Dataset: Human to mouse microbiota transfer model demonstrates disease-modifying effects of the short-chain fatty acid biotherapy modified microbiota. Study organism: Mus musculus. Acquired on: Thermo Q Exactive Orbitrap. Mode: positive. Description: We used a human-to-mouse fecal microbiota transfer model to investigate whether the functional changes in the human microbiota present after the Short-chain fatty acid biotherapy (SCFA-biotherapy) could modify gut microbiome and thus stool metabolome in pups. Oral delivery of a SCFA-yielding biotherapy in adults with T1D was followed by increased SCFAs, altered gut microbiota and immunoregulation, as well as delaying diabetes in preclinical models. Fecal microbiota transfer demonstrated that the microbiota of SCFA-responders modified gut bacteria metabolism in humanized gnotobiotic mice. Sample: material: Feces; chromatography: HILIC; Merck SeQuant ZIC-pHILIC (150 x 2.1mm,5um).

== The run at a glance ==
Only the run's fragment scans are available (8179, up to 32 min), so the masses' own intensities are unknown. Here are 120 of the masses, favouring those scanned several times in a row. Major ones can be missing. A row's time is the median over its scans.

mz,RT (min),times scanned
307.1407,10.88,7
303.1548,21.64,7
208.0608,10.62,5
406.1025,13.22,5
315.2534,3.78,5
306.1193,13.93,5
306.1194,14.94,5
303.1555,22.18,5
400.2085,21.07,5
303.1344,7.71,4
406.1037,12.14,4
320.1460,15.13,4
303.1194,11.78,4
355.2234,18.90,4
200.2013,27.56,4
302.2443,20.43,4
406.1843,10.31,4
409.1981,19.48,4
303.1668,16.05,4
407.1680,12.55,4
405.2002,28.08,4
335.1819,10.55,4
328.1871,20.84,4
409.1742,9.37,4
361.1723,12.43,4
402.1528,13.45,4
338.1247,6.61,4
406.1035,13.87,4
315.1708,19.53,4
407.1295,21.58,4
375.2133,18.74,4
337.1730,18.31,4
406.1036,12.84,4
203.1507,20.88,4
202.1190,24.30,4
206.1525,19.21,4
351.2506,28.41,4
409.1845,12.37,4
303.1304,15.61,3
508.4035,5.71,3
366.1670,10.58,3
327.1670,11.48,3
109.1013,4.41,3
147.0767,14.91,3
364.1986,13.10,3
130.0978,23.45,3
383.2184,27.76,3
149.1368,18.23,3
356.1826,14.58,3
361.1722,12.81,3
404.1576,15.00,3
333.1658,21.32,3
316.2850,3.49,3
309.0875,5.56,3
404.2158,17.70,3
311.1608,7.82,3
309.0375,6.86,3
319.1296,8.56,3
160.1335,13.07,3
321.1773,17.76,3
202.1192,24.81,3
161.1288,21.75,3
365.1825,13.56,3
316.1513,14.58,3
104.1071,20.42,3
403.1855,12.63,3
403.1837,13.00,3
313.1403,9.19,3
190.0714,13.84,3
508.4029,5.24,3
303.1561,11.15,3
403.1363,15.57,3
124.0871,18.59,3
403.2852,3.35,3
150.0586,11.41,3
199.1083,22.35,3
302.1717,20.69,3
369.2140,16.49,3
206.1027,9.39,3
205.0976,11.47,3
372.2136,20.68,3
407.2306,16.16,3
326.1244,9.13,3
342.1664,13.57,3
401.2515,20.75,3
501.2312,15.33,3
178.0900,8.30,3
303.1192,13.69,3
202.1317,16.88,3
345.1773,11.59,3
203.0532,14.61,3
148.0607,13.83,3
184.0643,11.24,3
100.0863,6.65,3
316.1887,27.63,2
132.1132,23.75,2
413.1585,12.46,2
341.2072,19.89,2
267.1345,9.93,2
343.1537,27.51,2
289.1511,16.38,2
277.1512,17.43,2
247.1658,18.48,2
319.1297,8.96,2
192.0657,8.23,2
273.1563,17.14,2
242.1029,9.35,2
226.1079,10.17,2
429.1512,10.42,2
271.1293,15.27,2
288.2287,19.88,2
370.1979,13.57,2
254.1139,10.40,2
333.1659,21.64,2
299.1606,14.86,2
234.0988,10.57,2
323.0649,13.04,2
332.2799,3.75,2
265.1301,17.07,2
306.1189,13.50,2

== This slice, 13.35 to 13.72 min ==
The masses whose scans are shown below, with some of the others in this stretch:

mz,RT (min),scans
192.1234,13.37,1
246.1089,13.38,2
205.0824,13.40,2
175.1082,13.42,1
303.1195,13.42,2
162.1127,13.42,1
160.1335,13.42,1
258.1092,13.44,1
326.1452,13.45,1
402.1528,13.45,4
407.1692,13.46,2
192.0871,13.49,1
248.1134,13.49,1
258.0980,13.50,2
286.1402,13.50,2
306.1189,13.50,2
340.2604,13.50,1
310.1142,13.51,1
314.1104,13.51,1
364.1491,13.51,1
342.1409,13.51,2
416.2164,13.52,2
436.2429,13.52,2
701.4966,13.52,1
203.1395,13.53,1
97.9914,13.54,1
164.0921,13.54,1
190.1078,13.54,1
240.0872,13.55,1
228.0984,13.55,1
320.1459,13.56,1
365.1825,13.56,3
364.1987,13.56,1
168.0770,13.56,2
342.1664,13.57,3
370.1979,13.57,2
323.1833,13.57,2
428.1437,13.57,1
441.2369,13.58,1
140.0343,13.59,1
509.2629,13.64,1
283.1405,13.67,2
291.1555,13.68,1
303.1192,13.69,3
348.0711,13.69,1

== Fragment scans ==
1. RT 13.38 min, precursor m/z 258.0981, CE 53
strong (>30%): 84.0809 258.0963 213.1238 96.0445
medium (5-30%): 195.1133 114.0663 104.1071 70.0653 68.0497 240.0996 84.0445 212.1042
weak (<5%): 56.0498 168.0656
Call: Tentative composition C11H16NO6+. This ion alone may not settle the call. Confidence 0.64. The spectrum may be mixed.
Peak assignments: 258.0963: C11H16NO6+ (precursor); 168.0656: C8H10NO3+; 96.0445: C5H6NO+; 84.0809: C5H10N+; 84.0445: C4H6NO+; 70.0653: C4H8N+; 68.0497: C4H6N+; 56.0498: C3H6N+

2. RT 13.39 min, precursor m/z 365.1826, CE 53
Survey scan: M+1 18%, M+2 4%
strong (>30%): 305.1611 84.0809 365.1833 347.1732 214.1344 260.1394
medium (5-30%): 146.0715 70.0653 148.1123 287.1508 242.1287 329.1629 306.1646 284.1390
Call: C17H25N4O5+; most likely C17H24N4O5 as [M+H]+. No structure assigned. Confidence 0.78.
Peak assignments: 365.1833: C17H25N4O5+ (precursor); 305.1611: C15H21N4O3+; 287.1508: C15H19N4O2+; 284.1390: C16H18N3O2+; 260.1394: C14H18N3O2+; 242.1287: C14H16N3O+; 214.1344: C13H16N3+; 148.1123: C10H14N+; 146.0715: C8H8N3+; 84.0809: C5H10N+; 70.0653: C4H8N+

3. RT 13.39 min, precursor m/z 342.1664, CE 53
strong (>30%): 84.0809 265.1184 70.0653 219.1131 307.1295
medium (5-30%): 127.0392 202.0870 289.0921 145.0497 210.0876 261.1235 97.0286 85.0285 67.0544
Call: Tentative composition C15H24N3O6+. Confidence 0.76. The spectrum may be mixed.
Peak assignments: 307.1295: C15H19N2O5+; 265.1184: C13H17N2O4+; 261.1235: C14H17N2O3+; 219.1131: C12H15N2O2+; 210.0876: C9H12N3O3+; 202.0870: C12H12NO2+; 145.0497: C6H9O4+; 127.0392: C6H7O3+; 97.0286: C5H5O2+; 85.0285: C4H5O2+; 84.0809: C5H10N+; 70.0653: C4H8N+; 67.0544: C5H7+

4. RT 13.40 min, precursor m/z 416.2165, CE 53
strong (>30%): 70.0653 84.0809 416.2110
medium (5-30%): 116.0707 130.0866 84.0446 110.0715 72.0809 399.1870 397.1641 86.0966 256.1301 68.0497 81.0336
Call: Fragments with one fitting formula: 130.0866 C6H12NO2+, 116.0707 C5H10NO2+, 110.0715 C5H8N3+, 86.0966 C5H12N+, 84.0809 C5H10N+, 84.0446 C4H6NO+, 81.0336 C5H5O+, 72.0809 C4H10N+, 70.0653 C4H8N+, 68.0497 C4H6N+. Commonly read as 84.0809 (lysine or pipecolate immonium), 70.0653 (proline immonium), though other structures fit. Tentative formulas, best first: C20H31N3NaO5+ 0.31. The spectrum may be mixed.

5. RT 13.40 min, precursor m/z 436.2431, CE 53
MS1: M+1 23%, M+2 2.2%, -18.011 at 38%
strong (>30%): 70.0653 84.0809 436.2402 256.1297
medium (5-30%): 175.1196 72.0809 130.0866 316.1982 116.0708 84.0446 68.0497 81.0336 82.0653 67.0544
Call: Fragments with one fitting formula: 130.0866 C6H12NO2+, 116.0708 C5H10NO2+, 84.0809 C5H10N+, 84.0446 C4H6NO+, 82.0653 C5H8N+, 81.0336 C5H5O+, 72.0809 C4H10N+, 70.0653 C4H8N+, 68.0497 C4H6N+, 67.0544 C5H7+. Commonly read as 84.0809 (lysine or pipecolate immonium), 70.0653 (proline immonium), though other structures fit.

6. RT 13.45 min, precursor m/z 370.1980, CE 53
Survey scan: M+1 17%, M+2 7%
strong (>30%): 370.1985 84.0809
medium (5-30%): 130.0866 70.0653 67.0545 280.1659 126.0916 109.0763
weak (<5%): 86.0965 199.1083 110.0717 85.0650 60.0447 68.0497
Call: Tentative composition C17H28N3O6+. Confidence 0.75.
Peak assignments: 370.1985: C17H28N3O6+ (precursor); 280.1659: C14H22N3O3+; 199.1083: C9H15N2O3+; 130.0866: C6H12NO2+; 126.0916: C7H12NO+; 110.0717: C5H8N3+; 109.0763: C6H9N2+; 86.0965: C5H12N+; 85.0650: C5H9O+; 84.0809: C5H10N+; 70.0653: C4H8N+; 68.0497: C4H6N+; 67.0545: C5H7+; 60.0447: C2H6NO+

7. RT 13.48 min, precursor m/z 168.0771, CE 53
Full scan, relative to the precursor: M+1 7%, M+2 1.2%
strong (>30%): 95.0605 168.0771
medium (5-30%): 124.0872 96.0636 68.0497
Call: Likely Spinacine, O=C(O)C1Cc2[nH]cnc2CN1 (C7H9N3O2, [M+H]+). Confidence 0.86.
Structure candidates for C7H9N3O2 [M+H]+, most likely first: 86% Spinacine, O=C(O)C1Cc2[nH]cnc2CN1; 14% other
Peak assignments: 168.0771: C7H10N3O2+ (precursor); 124.0872: C6H10N3+; 95.0605: C5H7N2+; 68.0497: C4H6N+

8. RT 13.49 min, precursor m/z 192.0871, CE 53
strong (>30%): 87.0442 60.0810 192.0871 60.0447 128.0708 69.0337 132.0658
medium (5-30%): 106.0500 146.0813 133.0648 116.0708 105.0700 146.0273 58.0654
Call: C7H14NO5+; most likely C7H13NO5 as [M+H]+. No structure assigned. Confidence 0.90.
Structure candidates for C7H13NO5 [M+H]+, most likely first: 17% CC(CC(=O)O)NC(CO)C(=O)O; 11% O=C(O)CCCNC(CO)C(=O)O (in silico); 72% other
Peak assignments: 192.0871: C7H14NO5+ (precursor); 146.0813: C6H12NO3+; 132.0658: C5H10NO3+; 128.0708: C6H10NO2+; 116.0708: C5H10NO2+; 106.0500: C3H8NO3+; 87.0442: C4H7O2+; 69.0337: C4H5O+; 60.0810: C3H10N+; 60.0447: C2H6NO+; 58.0654: C3H8N+

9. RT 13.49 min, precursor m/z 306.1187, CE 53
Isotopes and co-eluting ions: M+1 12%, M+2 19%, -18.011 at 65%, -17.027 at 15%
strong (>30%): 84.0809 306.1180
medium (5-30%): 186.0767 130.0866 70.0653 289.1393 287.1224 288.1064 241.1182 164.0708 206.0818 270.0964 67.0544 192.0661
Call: Composition C12H20NO8+; not identified further. Confidence 0.97.
Peak assignments: 306.1180: C12H20NO8+ (precursor); 206.0818: C11H12NO3+; 192.0661: C10H10NO3+; 186.0767: C8H12NO4+; 164.0708: C9H10NO2+; 130.0866: C6H12NO2+; 84.0809: C5H10N+; 70.0653: C4H8N+; 67.0544: C5H7+

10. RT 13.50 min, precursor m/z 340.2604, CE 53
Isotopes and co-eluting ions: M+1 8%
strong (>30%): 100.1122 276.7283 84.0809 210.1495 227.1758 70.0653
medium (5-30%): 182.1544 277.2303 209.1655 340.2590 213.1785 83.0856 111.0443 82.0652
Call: Fragments with one fitting formula: 111.0443 C6H7O2+, 100.1122 C6H14N+, 84.0809 C5H10N+, 83.0856 C6H11+, 82.0652 C5H8N+, 70.0653 C4H8N+. Commonly read as 84.0809 (lysine or pipecolate immonium), 70.0653 (proline immonium), though other structures fit.

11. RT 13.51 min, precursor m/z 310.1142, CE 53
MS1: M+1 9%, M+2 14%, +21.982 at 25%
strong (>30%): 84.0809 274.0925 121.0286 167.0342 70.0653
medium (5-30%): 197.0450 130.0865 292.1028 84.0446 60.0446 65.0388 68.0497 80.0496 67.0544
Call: [M+H]+ of C11H19NO9; best candidate, uncertain: N-acetylneuraminate, CC(=O)NC1C(O)CC(O)(C(=O)O)OC1C(O)C(O)CO. Confidence 0.66. Likely class: Organooxygen compounds.
Structure candidates for C11H19NO9 [M+H]+, most likely first: 66% N-acetylneuraminate, CC(=O)NC1C(O)CC(O)(C(=O)O)OC1C(O)C(O)CO; 6% Aceneuramic acid, CC(=O)NC(C(O)CC(=O)C(=O)O)C(O)C(O)C(O)CO; 28% other
Peak assignments: 292.1028: C11H18NO8+; 274.0925: C11H16NO7+; 197.0450: C9H9O5+; 167.0342: C8H7O4+; 130.0865: C6H12NO2+; 121.0286: C7H5O2+; 84.0809: C5H10N+; 84.0446: C4H6NO+; 80.0496: C5H6N+; 70.0653: C4H8N+; 68.0497: C4H6N+; 67.0544: C5H7+; 65.0388: C5H5+; 60.0446: C2H6NO+

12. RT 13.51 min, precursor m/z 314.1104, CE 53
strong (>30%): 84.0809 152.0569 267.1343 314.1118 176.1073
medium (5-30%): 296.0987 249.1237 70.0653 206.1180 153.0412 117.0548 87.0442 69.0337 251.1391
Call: Losses from the precursor: C6H10O5 to 152.0569. Fragments with one fitting formula: 117.0548 C5H9O3+, 87.0442 C4H7O2+, 84.0809 C5H10N+, 70.0653 C4H8N+, 69.0337 C4H5O+. Commonly read as 84.0809 (lysine or pipecolate immonium), 70.0653 (proline immonium), though other structures fit. The spectrum may be mixed.

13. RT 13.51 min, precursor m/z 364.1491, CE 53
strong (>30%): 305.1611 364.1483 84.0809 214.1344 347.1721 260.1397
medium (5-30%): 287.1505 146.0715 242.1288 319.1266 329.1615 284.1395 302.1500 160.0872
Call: Fragments with one fitting formula: 160.0872 C9H10N3+, 146.0715 C8H8N3+, 84.0809 C5H10N+. Commonly read as 84.0809 (lysine or pipecolate immonium), though other structures fit. The spectrum may be mixed.

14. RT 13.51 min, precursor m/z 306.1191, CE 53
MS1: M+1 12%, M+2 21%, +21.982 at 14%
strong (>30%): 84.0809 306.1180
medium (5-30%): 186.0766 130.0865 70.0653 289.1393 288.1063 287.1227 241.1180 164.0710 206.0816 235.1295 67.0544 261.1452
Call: C12H20NO8+; most likely C12H19NO8 as [M+H]+. No structure assigned. Confidence 0.82.
Peak assignments: 306.1180: C12H20NO8+ (precursor); 206.0816: C11H12NO3+; 186.0766: C8H12NO4+; 164.0710: C9H10NO2+; 130.0865: C6H12NO2+; 84.0809: C5H10N+; 70.0653: C4H8N+; 67.0544: C5H7+

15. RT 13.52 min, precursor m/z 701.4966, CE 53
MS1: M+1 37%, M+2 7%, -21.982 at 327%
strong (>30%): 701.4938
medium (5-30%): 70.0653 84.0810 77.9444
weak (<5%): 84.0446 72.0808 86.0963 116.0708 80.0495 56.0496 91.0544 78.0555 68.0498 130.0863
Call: Fragments with one fitting formula: 130.0863 C6H12NO2+, 116.0708 C5H10NO2+, 91.0544 C7H7+, 86.0963 C5H12N+, 84.0810 C5H10N+, 84.0446 C4H6NO+, 80.0495 C5H6N+, 78.0555 C2H8NO2+, 72.0808 C4H10N+, 70.0653 C4H8N+, 68.0498 C4H6N+, 56.0496 C3H6N+. Commonly read as 86.0963 (leucine or isoleucine immonium), 84.0810 (lysine or pipecolate immonium), 84.0446 (glutamate or glutamine fragment), though other structures fit.

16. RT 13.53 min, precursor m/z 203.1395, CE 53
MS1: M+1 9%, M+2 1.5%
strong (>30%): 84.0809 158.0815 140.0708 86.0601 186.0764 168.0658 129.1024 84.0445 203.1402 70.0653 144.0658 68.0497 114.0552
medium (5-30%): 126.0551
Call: Composition C9H19N2O3+; not identified further. Confidence 0.95.
Peak assignments: 203.1402: C9H19N2O3+ (precursor); 158.0815: C7H12NO3+; 144.0658: C6H10NO3+; 140.0708: C7H10NO2+; 129.1024: C6H13N2O+; 126.0551: C6H8NO2+; 114.0552: C5H8NO2+; 86.0601: C4H8NO+; 84.0809: C5H10N+; 84.0445: C4H6NO+; 70.0653: C4H8N+; 68.0497: C4H6N+

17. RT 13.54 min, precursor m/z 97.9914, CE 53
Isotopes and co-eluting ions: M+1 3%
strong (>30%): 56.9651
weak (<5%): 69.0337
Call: Likely inorganic or metal-containing ion. Confidence 0.80.

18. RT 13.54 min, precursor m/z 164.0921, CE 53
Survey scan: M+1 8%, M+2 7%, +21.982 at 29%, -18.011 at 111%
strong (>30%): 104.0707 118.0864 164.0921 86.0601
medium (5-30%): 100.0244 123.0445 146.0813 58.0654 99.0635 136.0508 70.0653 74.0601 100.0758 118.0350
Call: C6H14NO4+; most likely C6H13NO4 as [M+H]+. No structure assigned. Confidence 0.96.
Structure candidates for C6H13NO4 [M+H]+, most likely first: 22% 2-[[(2S)-1,1-dihydroxypropan-2-yl]amino]propanoic acid, CC(NC(C)C(O)O)C(=O)O; 4% Bicine, O=C(O)CN(CCO)CCO; 74% other
Peak assignments: 164.0921: C6H14NO4+ (precursor); 146.0813: C6H12NO3+; 118.0864: C5H12NO2+; 104.0707: C4H10NO2+; 100.0758: C5H10NO+; 86.0601: C4H8NO+; 74.0601: C3H8NO+; 70.0653: C4H8N+; 58.0654: C3H8N+

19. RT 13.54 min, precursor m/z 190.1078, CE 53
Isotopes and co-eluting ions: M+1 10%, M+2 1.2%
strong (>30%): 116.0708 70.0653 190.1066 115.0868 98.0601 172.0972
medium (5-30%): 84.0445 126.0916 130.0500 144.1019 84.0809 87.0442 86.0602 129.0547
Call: Composition C8H16NO4+; not identified further. Confidence 0.98.
Peak assignments: 190.1066: C8H16NO4+ (precursor); 172.0972: C8H14NO3+; 144.1019: C7H14NO2+; 130.0500: C5H8NO3+; 129.0547: C6H9O3+; 126.0916: C7H12NO+; 116.0708: C5H10NO2+; 98.0601: C5H8NO+; 87.0442: C4H7O2+; 86.0602: C4H8NO+; 84.0809: C5H10N+; 84.0445: C4H6NO+; 70.0653: C4H8N+

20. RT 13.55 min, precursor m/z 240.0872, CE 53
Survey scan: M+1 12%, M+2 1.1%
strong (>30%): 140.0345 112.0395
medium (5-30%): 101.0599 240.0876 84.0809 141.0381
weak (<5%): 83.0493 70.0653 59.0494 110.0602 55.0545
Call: C11H14NO5+; most likely C11H13NO5 as [M+H]+. No structure assigned. Confidence 0.93.
Peak assignments: 240.0876: C11H14NO5+ (precursor); 140.0345: C6H6NO3+; 112.0395: C5H6NO2+; 110.0602: C6H8NO+; 101.0599: C5H9O2+; 84.0809: C5H10N+; 83.0493: C5H7O+; 70.0653: C4H8N+; 59.0494: C3H7O+

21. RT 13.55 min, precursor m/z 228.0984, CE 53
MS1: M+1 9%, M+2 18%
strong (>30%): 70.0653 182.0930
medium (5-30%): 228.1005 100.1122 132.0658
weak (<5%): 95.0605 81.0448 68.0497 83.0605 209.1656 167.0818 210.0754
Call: C9H14N3O4+; most likely C9H13N3O4 as [M+H]+. No structure assigned. Confidence 0.79.
Structure candidates for C9H13N3O4 [M+H]+, most likely first: 16% COCC(=O)NC(Cc1cnc[nH]1)C(=O)O; 3% O=C(O)CCNC(Cc1cnc[nH]1)C(=O)O (in silico); 81% other
Peak assignments: 228.1005: C9H14N3O4+ (precursor); 182.0930: C8H12N3O2+; 132.0658: C5H10NO3+; 100.1122: C6H14N+; 70.0653: C4H8N+

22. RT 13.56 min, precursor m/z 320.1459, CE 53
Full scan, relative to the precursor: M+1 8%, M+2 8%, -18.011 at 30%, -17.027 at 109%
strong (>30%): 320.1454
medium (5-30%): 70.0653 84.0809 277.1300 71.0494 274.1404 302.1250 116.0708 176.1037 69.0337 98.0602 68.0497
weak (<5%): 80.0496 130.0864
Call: C12H22N3O7+; most likely C12H21N3O7 as [M+H]+. No structure assigned. Confidence 0.82.
Peak assignments: 320.1454: C12H22N3O7+ (precursor); 274.1404: C11H20N3O5+; 176.1037: C6H14N3O3+; 130.0864: C6H12NO2+; 116.0708: C5H10NO2+; 98.0602: C5H8NO+; 84.0809: C5H10N+; 80.0496: C5H6N+; 71.0494: C4H7O+; 70.0653: C4H8N+; 69.0337: C4H5O+; 68.0497: C4H6N+

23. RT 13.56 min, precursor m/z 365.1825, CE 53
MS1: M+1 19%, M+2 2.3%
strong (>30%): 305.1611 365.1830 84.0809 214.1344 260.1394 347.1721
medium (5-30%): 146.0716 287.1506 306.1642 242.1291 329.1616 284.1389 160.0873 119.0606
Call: C17H25N4O5+; most likely C17H24N4O5 as [M+H]+. No structure assigned. Confidence 0.80.
Peak assignments: 365.1830: C17H25N4O5+ (precursor); 347.1721: C17H23N4O4+; 329.1616: C17H21N4O3+; 305.1611: C15H21N4O3+; 287.1506: C15H19N4O2+; 284.1389: C16H18N3O2+; 260.1394: C14H18N3O2+; 242.1291: C14H16N3O+; 214.1344: C13H16N3+; 160.0873: C9H10N3+; 146.0716: C8H8N3+; 119.0606: C7H7N2+; 84.0809: C5H10N+

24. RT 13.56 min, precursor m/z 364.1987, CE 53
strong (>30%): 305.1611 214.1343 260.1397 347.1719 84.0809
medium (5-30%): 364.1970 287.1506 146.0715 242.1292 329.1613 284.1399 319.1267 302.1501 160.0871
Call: Tentative composition C17H26N5O4+. Confidence 0.82. The spectrum may be mixed.
Peak assignments: 364.1970: C17H26N5O4+ (precursor); 347.1719: C17H23N4O4+; 329.1613: C17H21N4O3+; 305.1611: C15H21N4O3+; 302.1501: C16H20N3O3+; 287.1506: C15H19N4O2+; 284.1399: C16H18N3O2+; 260.1397: C14H18N3O2+; 242.1292: C14H16N3O+; 214.1343: C13H16N3+; 160.0871: C9H10N3+; 146.0715: C8H8N3+; 84.0809: C5H10N+

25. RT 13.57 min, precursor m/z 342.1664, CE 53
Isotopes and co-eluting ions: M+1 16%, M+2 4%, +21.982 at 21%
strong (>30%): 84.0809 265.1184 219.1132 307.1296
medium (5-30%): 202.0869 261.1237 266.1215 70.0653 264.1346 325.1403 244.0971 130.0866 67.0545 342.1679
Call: Tentative composition C15H24N3O6+. A better scan would help confirm this. Confidence 0.75.
Peak assignments: 342.1679: C15H24N3O6+ (precursor); 325.1403: C15H21N2O6+; 307.1296: C15H19N2O5+; 265.1184: C13H17N2O4+; 264.1346: C13H18N3O3+; 261.1237: C14H17N2O3+; 244.0971: C14H14NO3+; 219.1132: C12H15N2O2+; 202.0869: C12H12NO2+; 130.0866: C6H12NO2+; 84.0809: C5H10N+; 70.0653: C4H8N+; 67.0545: C5H7+

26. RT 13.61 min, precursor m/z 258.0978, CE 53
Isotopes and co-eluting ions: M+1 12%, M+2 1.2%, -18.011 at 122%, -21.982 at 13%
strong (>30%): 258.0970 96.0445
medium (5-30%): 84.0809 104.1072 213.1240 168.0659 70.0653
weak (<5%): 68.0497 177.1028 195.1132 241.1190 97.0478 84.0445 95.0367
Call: Composition C11H16NO6+; not identified further. This ion alone may not settle the call. Confidence 0.95.
Peak assignments: 258.0970: C11H16NO6+ (precursor); 168.0659: C8H10NO3+; 96.0445: C5H6NO+; 84.0809: C5H10N+; 84.0445: C4H6NO+; 70.0653: C4H8N+; 68.0497: C4H6N+

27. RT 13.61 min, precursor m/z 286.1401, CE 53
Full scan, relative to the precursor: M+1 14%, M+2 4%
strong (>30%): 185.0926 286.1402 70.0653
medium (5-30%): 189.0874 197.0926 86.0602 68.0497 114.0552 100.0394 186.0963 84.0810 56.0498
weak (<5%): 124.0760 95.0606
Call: Composition C12H20N3O5+; not identified further. Confidence 0.98.
Peak assignments: 286.1402: C12H20N3O5+ (precursor); 197.0926: C9H13N2O3+; 189.0874: C7H13N2O4+; 185.0926: C8H13N2O3+; 124.0760: C7H10NO+; 114.0552: C5H8NO2+; 100.0394: C4H6NO2+; 86.0602: C4H8NO+; 84.0810: C5H10N+; 70.0653: C4H8N+; 68.0497: C4H6N+; 56.0498: C3H6N+

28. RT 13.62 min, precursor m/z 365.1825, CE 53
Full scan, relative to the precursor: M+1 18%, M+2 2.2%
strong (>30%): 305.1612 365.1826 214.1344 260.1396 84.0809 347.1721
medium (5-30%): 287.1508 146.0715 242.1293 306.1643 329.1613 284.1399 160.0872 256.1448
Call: C17H25N4O5+; most likely C17H24N4O5 as [M+H]+. No structure assigned. Confidence 0.80.
Peak assignments: 365.1826: C17H25N4O5+ (precursor); 347.1721: C17H23N4O4+; 329.1613: C17H21N4O3+; 305.1612: C15H21N4O3+; 287.1508: C15H19N4O2+; 284.1399: C16H18N3O2+; 260.1396: C14H18N3O2+; 256.1448: C15H18N3O+; 242.1293: C14H16N3O+; 214.1344: C13H16N3+; 160.0872: C9H10N3+; 146.0715: C8H8N3+; 84.0809: C5H10N+

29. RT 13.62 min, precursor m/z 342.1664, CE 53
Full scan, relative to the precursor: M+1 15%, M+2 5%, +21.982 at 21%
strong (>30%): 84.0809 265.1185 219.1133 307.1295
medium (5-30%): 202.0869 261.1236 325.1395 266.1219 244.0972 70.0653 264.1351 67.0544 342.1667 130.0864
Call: Tentative composition C15H24N3O6+. The call may need more than this one scan. Confidence 0.79.
Peak assignments: 342.1667: C15H24N3O6+ (precursor); 325.1395: C15H21N2O6+; 307.1295: C15H19N2O5+; 265.1185: C13H17N2O4+; 264.1351: C13H18N3O3+; 261.1236: C14H17N2O3+; 244.0972: C14H14NO3+; 219.1133: C12H15N2O2+; 202.0869: C12H12NO2+; 130.0864: C6H12NO2+; 84.0809: C5H10N+; 70.0653: C4H8N+; 67.0544: C5H7+

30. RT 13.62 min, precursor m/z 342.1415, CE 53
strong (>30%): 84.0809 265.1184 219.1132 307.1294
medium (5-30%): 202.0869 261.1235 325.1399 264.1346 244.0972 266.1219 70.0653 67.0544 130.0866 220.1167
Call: Fragments with one fitting formula: 130.0866 C6H12NO2+, 84.0809 C5H10N+, 70.0653 C4H8N+, 67.0544 C5H7+. Commonly read as 84.0809 (lysine or pipecolate immonium), though other structures fit. The spectrum may be mixed.

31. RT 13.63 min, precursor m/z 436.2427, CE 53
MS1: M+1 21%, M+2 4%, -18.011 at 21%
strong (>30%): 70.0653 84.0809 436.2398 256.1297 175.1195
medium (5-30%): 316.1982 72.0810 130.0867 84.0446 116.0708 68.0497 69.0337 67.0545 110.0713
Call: Fragments with one fitting formula: 130.0867 C6H12NO2+, 116.0708 C5H10NO2+, 110.0713 C5H8N3+, 84.0809 C5H10N+, 84.0446 C4H6NO+, 72.0810 C4H10N+, 70.0653 C4H8N+, 69.0337 C4H5O+, 68.0497 C4H6N+, 67.0545 C5H7+. Commonly read as 84.0809 (lysine or pipecolate immonium), 84.0446 (glutamate or glutamine fragment), 70.0653 (proline immonium), though other structures fit. Tentative formulas, best first: C20H35N3NaO6+ 0.13.

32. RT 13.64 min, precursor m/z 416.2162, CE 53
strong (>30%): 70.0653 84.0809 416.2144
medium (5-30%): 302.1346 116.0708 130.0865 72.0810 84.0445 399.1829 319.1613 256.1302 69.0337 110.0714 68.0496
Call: Fragments with one fitting formula: 130.0865 C6H12NO2+, 116.0708 C5H10NO2+, 110.0714 C5H8N3+, 84.0809 C5H10N+, 84.0445 C4H6NO+, 72.0810 C4H10N+, 70.0653 C4H8N+, 69.0337 C4H5O+, 68.0496 C4H6N+. Commonly read as 84.0809 (lysine or pipecolate immonium), 70.0653 (proline immonium), though other structures fit. Tentative formulas, best first: C20H31N3NaO5+ 0.11. The spectrum may be mixed.

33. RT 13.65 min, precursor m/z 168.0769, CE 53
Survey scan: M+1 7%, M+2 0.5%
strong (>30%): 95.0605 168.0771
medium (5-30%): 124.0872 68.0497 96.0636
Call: Likely Spinacine, O=C(O)C1Cc2[nH]cnc2CN1 (C7H9N3O2, [M+H]+). Confidence 0.86.
Structure candidates for C7H9N3O2 [M+H]+, most likely first: 86% Spinacine, O=C(O)C1Cc2[nH]cnc2CN1; 14% other
Peak assignments: 168.0771: C7H10N3O2+ (precursor); 124.0872: C6H10N3+; 95.0605: C5H7N2+; 68.0497: C4H6N+

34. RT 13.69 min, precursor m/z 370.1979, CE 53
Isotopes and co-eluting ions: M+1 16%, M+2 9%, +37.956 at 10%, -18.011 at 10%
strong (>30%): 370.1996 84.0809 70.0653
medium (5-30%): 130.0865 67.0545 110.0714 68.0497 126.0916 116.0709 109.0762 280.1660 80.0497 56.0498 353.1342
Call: Tentative composition C17H28N3O6+. Confidence 0.75.
Peak assignments: 370.1996: C17H28N3O6+ (precursor); 280.1660: C14H22N3O3+; 130.0865: C6H12NO2+; 126.0916: C7H12NO+; 116.0709: C5H10NO2+; 110.0714: C5H8N3+; 109.0762: C6H9N2+; 84.0809: C5H10N+; 80.0497: C5H6N+; 70.0653: C4H8N+; 68.0497: C4H6N+; 67.0545: C5H7+; 56.0498: C3H6N+

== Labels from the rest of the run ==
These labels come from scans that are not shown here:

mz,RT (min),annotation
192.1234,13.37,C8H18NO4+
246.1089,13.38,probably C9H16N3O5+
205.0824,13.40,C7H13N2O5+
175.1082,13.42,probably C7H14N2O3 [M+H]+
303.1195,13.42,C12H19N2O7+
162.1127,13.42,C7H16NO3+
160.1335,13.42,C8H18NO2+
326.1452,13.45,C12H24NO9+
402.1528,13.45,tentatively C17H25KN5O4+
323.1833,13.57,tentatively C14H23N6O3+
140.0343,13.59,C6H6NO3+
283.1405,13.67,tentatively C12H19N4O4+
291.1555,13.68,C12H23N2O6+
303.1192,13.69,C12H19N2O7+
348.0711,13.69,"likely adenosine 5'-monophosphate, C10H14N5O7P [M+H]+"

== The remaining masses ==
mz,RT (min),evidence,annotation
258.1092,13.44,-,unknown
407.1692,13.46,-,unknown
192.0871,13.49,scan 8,probably C7H13NO5 [M+H]+
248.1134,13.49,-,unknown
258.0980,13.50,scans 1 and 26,tentatively C11H16NO6+ (the spectrum may be mixed)
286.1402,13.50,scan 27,C12H20N3O5+
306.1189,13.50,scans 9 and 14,probably C12H19NO8 [M+H]+
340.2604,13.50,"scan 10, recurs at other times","unknown (perhaps background, or a peak's tail)"
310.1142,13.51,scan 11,"tentatively N-acetylneuraminate, C11H19NO9 [M+H]+"
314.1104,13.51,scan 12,unknown
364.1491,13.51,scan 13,unknown
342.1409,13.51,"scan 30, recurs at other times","unknown (perhaps background, or a peak's tail)"
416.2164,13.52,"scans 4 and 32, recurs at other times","unknown (perhaps background, or a peak's tail)"
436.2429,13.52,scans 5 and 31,unknown
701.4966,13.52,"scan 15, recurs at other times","unknown (perhaps background, or a peak's tail)"
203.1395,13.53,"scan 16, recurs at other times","C9H19N2O3+ (perhaps background, or a peak's tail)"
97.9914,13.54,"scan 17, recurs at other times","probably an inorganic or metal-containing ion (perhaps background, or a peak's tail)"
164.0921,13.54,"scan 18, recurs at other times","probably C6H13NO4 [M+H]+ (perhaps background, or a peak's tail)"
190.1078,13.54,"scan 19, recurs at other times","C8H16NO4+ (perhaps background, or a peak's tail)"
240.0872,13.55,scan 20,probably C11H13NO5 [M+H]+
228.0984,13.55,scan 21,probably C9H13N3O4 [M+H]+
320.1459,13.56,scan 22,probably C12H21N3O7 [M+H]+
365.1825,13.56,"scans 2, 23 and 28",probably C17H24N4O5 [M+H]+
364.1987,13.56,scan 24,tentatively C17H26N5O4+ (the spectrum may be mixed)
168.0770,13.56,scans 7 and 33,"likely Spinacine, C7H9N3O2 [M+H]+"
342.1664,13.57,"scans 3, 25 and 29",tentatively C15H24N3O6+ (the spectrum may be mixed)
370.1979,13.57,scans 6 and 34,tentatively C17H28N3O6+
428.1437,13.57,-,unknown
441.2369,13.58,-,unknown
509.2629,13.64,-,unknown